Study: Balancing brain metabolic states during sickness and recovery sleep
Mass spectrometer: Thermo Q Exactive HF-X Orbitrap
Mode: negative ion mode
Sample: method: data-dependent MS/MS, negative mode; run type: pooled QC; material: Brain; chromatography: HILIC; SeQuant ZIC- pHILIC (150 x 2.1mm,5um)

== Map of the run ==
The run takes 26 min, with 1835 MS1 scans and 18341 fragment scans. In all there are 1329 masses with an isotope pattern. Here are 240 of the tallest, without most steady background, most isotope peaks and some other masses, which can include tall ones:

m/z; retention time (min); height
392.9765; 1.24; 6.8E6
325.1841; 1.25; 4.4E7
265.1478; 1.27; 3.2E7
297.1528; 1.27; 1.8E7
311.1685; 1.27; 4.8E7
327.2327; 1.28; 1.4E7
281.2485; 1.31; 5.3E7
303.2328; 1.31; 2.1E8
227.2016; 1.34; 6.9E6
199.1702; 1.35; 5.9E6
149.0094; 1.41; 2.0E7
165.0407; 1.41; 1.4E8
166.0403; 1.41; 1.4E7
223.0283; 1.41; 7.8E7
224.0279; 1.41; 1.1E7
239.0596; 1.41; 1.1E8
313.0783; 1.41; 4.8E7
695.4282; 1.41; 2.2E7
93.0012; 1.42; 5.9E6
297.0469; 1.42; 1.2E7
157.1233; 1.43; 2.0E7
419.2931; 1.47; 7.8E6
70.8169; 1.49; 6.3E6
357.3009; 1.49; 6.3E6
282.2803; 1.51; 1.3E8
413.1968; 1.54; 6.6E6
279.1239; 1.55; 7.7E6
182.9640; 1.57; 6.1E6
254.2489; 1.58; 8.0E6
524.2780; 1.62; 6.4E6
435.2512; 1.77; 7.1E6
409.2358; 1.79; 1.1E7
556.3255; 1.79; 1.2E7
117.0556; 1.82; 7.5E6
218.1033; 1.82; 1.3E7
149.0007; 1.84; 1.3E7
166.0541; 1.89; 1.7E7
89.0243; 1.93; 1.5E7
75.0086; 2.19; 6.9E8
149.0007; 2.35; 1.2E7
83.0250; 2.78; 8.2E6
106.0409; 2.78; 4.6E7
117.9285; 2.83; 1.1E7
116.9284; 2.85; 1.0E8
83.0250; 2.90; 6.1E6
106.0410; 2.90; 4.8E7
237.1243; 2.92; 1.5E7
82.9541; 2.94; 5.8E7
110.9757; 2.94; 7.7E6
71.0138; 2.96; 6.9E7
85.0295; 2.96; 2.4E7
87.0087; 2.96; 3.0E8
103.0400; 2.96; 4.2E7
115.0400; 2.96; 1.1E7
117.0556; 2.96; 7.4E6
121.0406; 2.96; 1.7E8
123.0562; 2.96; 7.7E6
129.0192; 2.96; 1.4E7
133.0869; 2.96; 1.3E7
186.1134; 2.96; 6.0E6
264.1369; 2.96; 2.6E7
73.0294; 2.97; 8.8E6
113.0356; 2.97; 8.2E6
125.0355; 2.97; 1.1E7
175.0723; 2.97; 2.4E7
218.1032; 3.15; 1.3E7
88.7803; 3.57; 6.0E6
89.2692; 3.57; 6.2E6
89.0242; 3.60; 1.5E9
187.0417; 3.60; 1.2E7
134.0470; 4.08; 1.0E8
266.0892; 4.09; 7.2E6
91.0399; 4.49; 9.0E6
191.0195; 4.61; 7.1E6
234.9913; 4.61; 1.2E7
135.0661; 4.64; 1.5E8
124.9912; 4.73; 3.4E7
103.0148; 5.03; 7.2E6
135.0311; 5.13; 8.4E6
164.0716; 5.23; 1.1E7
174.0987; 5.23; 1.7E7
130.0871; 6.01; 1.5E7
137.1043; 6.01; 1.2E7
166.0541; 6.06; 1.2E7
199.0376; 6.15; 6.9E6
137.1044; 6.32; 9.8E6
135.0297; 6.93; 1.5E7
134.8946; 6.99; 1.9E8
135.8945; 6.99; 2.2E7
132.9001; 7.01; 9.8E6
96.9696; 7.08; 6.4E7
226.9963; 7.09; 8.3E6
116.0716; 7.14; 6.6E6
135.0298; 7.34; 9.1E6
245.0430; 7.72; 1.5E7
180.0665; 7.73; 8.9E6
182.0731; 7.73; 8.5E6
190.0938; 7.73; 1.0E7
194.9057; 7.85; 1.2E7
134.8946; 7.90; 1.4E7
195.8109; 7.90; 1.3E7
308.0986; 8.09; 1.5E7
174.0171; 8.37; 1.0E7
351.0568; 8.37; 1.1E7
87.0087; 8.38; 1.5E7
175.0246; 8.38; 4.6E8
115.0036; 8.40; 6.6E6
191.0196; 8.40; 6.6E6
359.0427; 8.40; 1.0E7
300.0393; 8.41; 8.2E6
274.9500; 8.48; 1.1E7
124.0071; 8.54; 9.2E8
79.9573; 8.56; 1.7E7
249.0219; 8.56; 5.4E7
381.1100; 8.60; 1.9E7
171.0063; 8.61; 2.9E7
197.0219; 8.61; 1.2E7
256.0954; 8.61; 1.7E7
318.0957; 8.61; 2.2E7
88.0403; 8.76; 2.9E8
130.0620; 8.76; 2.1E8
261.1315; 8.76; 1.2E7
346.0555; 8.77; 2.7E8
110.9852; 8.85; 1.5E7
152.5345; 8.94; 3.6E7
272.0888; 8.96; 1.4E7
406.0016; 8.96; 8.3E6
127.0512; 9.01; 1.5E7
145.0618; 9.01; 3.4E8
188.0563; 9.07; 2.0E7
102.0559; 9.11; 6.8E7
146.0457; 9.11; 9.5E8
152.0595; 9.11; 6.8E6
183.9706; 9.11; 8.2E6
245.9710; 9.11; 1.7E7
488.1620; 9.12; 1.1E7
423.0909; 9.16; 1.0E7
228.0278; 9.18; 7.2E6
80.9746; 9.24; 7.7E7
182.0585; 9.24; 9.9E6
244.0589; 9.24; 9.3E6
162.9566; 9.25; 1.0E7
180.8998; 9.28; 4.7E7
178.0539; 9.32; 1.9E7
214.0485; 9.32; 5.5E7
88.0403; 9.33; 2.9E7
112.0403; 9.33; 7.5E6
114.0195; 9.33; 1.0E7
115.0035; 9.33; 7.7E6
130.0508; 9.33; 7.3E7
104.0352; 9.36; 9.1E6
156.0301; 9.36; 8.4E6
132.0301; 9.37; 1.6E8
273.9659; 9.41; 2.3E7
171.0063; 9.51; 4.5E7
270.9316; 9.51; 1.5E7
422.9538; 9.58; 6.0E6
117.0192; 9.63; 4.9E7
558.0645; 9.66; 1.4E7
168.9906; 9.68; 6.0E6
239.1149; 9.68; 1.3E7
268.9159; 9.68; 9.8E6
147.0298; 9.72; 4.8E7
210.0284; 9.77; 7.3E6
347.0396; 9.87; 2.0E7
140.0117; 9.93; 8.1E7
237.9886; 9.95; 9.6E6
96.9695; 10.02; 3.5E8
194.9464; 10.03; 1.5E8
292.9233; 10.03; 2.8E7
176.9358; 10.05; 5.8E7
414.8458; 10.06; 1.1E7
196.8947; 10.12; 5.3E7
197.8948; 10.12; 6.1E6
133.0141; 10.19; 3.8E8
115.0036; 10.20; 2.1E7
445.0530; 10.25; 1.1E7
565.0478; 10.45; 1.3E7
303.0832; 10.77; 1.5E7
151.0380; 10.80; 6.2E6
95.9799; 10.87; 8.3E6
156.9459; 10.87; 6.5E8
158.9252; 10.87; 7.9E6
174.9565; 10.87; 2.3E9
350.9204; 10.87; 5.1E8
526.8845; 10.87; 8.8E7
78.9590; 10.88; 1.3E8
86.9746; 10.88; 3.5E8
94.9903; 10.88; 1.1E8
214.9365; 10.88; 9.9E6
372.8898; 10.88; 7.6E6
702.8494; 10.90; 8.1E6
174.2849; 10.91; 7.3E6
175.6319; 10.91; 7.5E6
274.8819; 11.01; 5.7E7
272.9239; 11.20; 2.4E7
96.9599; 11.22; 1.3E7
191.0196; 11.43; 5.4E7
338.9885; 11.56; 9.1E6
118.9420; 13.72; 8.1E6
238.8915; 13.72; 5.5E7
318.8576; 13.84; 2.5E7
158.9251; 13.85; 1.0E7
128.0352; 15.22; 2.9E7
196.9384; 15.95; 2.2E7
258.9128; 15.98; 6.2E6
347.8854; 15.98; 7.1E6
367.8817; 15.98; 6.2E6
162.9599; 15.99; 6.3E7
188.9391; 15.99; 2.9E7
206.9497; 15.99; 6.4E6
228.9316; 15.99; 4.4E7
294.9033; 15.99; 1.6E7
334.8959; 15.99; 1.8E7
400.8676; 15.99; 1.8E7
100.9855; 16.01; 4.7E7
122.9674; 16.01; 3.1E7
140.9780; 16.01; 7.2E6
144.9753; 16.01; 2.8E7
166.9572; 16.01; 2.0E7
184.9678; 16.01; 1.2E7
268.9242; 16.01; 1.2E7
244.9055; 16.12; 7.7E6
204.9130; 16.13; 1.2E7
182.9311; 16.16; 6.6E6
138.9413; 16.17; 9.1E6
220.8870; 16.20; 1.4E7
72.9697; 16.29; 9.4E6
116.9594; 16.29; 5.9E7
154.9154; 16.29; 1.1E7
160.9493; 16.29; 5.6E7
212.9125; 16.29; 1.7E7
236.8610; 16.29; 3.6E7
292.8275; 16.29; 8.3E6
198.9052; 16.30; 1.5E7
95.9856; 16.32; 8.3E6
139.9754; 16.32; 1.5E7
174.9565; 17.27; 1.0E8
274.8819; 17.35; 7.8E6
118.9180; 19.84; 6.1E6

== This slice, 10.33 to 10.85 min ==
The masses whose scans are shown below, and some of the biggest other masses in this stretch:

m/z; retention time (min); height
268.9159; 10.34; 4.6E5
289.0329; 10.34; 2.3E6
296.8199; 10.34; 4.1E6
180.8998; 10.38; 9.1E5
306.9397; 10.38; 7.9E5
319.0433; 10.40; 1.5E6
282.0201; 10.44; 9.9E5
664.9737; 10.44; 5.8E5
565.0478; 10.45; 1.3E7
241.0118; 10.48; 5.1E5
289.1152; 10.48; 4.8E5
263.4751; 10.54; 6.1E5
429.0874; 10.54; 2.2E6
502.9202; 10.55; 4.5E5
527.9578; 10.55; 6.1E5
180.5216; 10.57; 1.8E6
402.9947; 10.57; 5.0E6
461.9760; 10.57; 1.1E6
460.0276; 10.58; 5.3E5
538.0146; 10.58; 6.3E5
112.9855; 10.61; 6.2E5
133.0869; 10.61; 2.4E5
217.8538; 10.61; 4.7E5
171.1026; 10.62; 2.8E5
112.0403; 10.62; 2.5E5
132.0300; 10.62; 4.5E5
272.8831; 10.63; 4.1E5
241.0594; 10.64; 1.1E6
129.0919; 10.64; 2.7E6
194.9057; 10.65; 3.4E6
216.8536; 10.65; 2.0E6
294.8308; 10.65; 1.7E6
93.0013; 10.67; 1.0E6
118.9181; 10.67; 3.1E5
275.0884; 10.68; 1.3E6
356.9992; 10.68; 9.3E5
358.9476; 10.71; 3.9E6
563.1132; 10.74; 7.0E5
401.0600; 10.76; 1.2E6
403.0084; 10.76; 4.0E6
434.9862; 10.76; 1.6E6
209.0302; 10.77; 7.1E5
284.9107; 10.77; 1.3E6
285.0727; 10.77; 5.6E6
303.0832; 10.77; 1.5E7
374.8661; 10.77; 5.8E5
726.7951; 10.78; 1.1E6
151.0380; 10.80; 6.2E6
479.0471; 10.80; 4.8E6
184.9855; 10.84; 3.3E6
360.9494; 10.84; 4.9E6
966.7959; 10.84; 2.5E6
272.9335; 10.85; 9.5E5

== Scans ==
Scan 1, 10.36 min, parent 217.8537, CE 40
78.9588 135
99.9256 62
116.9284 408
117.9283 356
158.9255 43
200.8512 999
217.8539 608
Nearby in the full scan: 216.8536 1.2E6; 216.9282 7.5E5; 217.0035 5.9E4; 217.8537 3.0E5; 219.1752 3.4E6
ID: Reads as inorganic or metal-containing ion. (p = 0.80)

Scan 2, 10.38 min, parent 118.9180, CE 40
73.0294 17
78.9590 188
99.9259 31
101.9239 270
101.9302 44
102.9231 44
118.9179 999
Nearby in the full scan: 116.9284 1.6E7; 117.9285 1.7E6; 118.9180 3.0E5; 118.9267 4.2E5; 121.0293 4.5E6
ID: Reads as inorganic or metal-containing ion. (p = 0.80) The spectrum may be mixed.

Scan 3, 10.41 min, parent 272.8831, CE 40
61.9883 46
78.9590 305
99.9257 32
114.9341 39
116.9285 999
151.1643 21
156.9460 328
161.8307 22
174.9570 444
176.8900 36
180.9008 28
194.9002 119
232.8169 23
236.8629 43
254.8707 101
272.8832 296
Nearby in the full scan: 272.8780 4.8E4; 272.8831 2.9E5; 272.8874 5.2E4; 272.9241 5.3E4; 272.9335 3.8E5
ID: Reads as inorganic or metal-containing ion. (p = 0.80) The spectrum may be mixed.

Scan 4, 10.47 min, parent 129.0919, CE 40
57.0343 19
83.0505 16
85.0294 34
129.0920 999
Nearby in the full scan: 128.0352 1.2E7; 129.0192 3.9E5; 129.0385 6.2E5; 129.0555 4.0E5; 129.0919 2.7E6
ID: C7H13O2-; most likely C7H14O2 as [M-H]-. No structure assigned. (p = 0.86).
Candidates for C7H14O2 [M-H]-, with the chance of each:
  pentyl acetate, CCCCCOC(C)=O: 0.14
  something else: 0.86
Assigned peaks:
  129.0920 C7H13O2- precursor
  85.0294 C4H5O2- (C3H8 lost)
  83.0505 C5H7O- (C2H6O lost)
  57.0343 C3H5O- (C4H8O lost)

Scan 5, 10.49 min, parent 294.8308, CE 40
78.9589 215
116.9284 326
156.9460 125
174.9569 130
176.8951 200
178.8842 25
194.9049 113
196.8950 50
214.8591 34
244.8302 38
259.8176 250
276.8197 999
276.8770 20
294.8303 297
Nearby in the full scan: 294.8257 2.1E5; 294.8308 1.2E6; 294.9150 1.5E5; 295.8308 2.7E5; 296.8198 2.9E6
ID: Reads as inorganic or metal-containing ion. (p = 0.80)

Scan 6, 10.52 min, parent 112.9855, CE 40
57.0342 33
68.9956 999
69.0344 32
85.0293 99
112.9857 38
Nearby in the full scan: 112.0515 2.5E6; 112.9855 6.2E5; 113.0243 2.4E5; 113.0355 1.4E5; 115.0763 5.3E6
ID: Tentatively Trifluoroacetic acid, O=C(O)C(F)(F)F or a related isomer (C2HF3O2, [M-H]-). (p = 0.52) Likely class: Carboxylic acids and derivatives. The spectrum may be mixed.
Candidates for C2HF3O2 [M-H]-, with the chance of each:
  Trifluoroacetic acid, O=C(O)C(F)(F)F: 0.49
  something else: 0.51
Assigned peaks:
  112.9857 C2F3O2- precursor
  68.9956 CF3- (CO2 lost)

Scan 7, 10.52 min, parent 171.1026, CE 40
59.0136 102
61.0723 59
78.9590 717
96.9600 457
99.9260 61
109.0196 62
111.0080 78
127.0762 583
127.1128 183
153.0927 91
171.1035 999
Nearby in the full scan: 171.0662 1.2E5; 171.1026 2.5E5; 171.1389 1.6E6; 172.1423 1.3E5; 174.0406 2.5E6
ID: Composition C9H15O3-; not identified further. The spectrum may be mixed.

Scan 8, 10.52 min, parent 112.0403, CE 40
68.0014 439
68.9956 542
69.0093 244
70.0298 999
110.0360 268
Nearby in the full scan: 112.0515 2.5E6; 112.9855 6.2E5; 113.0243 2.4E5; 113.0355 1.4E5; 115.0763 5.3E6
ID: C5H6NO2-; most likely C5H7NO2 as [M-H]-. No structure assigned. The spectrum may be mixed.

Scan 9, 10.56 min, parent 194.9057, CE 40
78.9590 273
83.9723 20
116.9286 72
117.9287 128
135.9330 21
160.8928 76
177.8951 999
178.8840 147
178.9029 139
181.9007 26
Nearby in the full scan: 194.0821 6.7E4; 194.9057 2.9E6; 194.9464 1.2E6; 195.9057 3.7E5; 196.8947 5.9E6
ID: Reads as inorganic or metal-containing ion. (p = 0.80)

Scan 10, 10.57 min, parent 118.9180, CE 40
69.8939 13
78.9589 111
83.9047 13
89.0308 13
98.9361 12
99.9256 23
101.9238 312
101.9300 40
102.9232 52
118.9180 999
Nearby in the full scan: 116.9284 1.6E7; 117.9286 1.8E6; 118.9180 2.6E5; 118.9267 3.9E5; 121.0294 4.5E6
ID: Reads as inorganic or metal-containing ion. (p = 0.80) The spectrum may be mixed.

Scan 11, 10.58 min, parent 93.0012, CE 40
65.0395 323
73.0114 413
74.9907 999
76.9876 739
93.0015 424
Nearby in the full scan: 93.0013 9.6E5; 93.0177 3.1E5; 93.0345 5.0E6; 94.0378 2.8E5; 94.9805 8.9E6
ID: Best ion formula, uncertain: C2H5O2S-. Another ion of the same compound would help confirm this. The spectrum may be mixed.

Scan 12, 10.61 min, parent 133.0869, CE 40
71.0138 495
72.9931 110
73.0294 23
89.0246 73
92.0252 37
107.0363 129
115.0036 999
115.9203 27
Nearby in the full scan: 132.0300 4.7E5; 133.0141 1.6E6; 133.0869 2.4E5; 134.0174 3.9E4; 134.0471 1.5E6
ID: Best ion formula, uncertain: C6H13O3-. Much of the strong signal is not assigned to this ion. The spectrum may be mixed.

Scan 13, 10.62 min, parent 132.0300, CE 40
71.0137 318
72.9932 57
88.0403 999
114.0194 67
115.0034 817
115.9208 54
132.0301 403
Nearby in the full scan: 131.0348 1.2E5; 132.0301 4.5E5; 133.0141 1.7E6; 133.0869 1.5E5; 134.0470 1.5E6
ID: Composition C4H6NO4-; not identified further. (p = 1.00). Likely class: Carboxylic acids and derivatives.
Assigned peaks:
  132.0301 C4H6NO4- precursor
  115.0034 C4H3O4- (NH3 lost)
  114.0194 C4H4NO3- (H2O lost)
  88.0403 C3H6NO2- (CO2 lost)
  72.9932 C2HO3- (C2H5NO lost)
  71.0137 C3H3O2- (CH3NO2 lost)

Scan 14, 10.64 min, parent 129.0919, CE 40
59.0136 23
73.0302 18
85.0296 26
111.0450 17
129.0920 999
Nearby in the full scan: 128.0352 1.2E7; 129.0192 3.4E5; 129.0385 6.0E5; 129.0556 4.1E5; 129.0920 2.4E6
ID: C7H13O2-; most likely C7H14O2 as [M-H]-. No structure assigned. (p = 0.99). Likely class: Fatty Acyls.
Assigned peaks:
  129.0920 C7H13O2- precursor
  85.0296 C4H5O2- (C3H8 lost)
  73.0302 C3H5O2- (C4H8 lost)
  59.0136 C2H3O2- (C5H10 lost)

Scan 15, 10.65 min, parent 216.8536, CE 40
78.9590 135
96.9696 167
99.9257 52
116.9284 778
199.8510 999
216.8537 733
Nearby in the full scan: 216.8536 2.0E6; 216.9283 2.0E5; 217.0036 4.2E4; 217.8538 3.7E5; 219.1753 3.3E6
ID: Reads as inorganic or metal-containing ion. (p = 0.80)

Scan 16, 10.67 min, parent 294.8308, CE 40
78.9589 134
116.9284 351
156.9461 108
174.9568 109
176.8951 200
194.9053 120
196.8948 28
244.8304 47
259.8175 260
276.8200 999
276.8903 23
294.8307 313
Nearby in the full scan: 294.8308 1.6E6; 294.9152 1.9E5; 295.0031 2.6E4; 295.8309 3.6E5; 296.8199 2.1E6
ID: Reads as inorganic or metal-containing ion. (p = 0.80)

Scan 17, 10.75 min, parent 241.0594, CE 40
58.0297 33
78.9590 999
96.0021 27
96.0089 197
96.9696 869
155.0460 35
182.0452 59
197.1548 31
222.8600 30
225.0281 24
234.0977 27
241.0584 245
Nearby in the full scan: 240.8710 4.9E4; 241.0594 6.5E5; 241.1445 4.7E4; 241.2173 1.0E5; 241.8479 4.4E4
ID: C6H14N2O6P-; most likely C6H15N2O6P as [M-H]-. No structure assigned. (p = 0.99).
Candidates for C6H15N2O6P [M-H]-, with the chance of each:
  5-phosphonooxy-lysine, NCC(CCC(N)C(=O)O)OP(=O)(O)O: 0.08
  NCCCNC(COP(=O)(O)O)C(=O)O (in silico): 0.03
  something else: 0.89
Assigned peaks:
  241.0584 C6H14N2O6P- precursor
  96.9696 H2O4P- (C6H12N2O2 lost)
  96.0089 C4H2NO2-
  78.9590 O3P- (C6H14N2O3 lost)

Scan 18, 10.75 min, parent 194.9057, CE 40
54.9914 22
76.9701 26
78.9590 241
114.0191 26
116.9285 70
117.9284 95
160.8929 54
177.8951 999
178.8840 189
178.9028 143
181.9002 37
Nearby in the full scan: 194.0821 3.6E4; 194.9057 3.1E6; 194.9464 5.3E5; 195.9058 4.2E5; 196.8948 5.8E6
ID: Reads as inorganic or metal-containing ion. (p = 0.80)

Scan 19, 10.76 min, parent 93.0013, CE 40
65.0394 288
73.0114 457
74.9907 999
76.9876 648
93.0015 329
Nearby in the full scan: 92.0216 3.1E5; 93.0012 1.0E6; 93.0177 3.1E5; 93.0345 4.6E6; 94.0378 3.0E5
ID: Best ion formula, uncertain: C2H5O2S-. Another ion of the same compound would help confirm this. The spectrum may be mixed.

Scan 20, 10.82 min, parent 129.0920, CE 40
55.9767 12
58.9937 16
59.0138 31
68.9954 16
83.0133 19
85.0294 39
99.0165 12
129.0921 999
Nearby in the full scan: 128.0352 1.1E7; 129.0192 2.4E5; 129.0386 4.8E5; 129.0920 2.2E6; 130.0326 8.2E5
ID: C7H13O2-; most likely C7H14O2 as [M-H]-. No structure assigned.

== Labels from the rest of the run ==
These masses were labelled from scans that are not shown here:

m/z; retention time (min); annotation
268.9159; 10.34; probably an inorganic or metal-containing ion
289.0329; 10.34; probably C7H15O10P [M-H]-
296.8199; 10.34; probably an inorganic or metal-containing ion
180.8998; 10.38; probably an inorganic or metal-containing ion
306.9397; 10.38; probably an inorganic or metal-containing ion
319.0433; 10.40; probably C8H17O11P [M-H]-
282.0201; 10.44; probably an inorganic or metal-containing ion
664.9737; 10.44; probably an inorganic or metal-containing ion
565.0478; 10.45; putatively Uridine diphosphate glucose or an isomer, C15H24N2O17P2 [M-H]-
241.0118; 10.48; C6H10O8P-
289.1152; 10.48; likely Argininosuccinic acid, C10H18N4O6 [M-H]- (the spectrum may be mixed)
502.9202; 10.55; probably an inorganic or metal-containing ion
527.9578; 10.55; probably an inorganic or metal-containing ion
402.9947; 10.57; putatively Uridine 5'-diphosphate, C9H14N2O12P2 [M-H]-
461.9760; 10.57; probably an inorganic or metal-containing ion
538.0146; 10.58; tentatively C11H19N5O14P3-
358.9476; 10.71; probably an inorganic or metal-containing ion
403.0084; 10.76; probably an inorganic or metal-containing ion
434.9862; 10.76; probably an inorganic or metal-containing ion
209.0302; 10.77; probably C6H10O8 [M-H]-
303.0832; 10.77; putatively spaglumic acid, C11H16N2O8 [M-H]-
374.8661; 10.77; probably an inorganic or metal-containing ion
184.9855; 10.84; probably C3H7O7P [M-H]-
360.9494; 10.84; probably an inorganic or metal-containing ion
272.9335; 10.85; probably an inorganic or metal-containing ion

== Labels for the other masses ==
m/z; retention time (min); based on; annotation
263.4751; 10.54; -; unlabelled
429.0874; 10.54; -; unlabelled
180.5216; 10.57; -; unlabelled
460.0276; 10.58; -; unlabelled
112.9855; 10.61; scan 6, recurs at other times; tentatively Trifluoroacetic acid or an isomer, C2HF3O2 [M-H]- (the spectrum may be mixed), usually a lab contaminant (perhaps background, or a peak's tail)
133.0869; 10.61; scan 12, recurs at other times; tentatively C6H13O3- (the spectrum may be mixed) (perhaps background, or a peak's tail)
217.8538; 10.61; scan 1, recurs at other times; probably an inorganic or metal-containing ion (perhaps background, or a peak's tail)
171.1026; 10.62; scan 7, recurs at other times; probably C9H15O3- (the spectrum may be mixed) (perhaps background, or a peak's tail)
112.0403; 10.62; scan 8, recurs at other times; probably C5H7NO2 [M-H]- (the spectrum may be mixed) (perhaps background, or a peak's tail)
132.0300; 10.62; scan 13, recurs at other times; C4H6NO4- (perhaps background, or a peak's tail)
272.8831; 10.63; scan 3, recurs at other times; probably an inorganic or metal-containing ion (perhaps background, or a peak's tail)
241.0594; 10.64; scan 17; probably C6H15N2O6P [M-H]-
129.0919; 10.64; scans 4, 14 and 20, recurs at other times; probably C7H14O2 [M-H]- (perhaps background, or a peak's tail)
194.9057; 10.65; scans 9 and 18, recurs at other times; probably an inorganic or metal-containing ion (perhaps background, or a peak's tail)
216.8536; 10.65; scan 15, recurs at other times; probably an inorganic or metal-containing ion (perhaps background, or a peak's tail)
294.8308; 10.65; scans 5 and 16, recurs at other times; probably an inorganic or metal-containing ion (perhaps background, or a peak's tail)
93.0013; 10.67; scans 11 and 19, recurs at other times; tentatively C2H5O2S- (the spectrum may be mixed) (perhaps background, or a peak's tail)
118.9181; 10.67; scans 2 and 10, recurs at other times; probably an inorganic or metal-containing ion (perhaps background, or a peak's tail)
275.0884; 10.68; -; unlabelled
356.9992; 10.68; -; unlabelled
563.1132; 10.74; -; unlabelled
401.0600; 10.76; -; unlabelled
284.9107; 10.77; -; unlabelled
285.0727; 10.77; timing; probably [M-H-H2O]- of the molecule that gives 303.0832 (putatively spaglumic acid)
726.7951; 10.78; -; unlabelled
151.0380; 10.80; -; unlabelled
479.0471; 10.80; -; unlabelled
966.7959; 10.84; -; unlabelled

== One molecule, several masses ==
- At 10.77 min, 2 masses probably come from one molecule, putatively spaglumic acid (C11H16N2O8): 303.0832 [M-H]- and 285.0727 [M-H-H2O]-.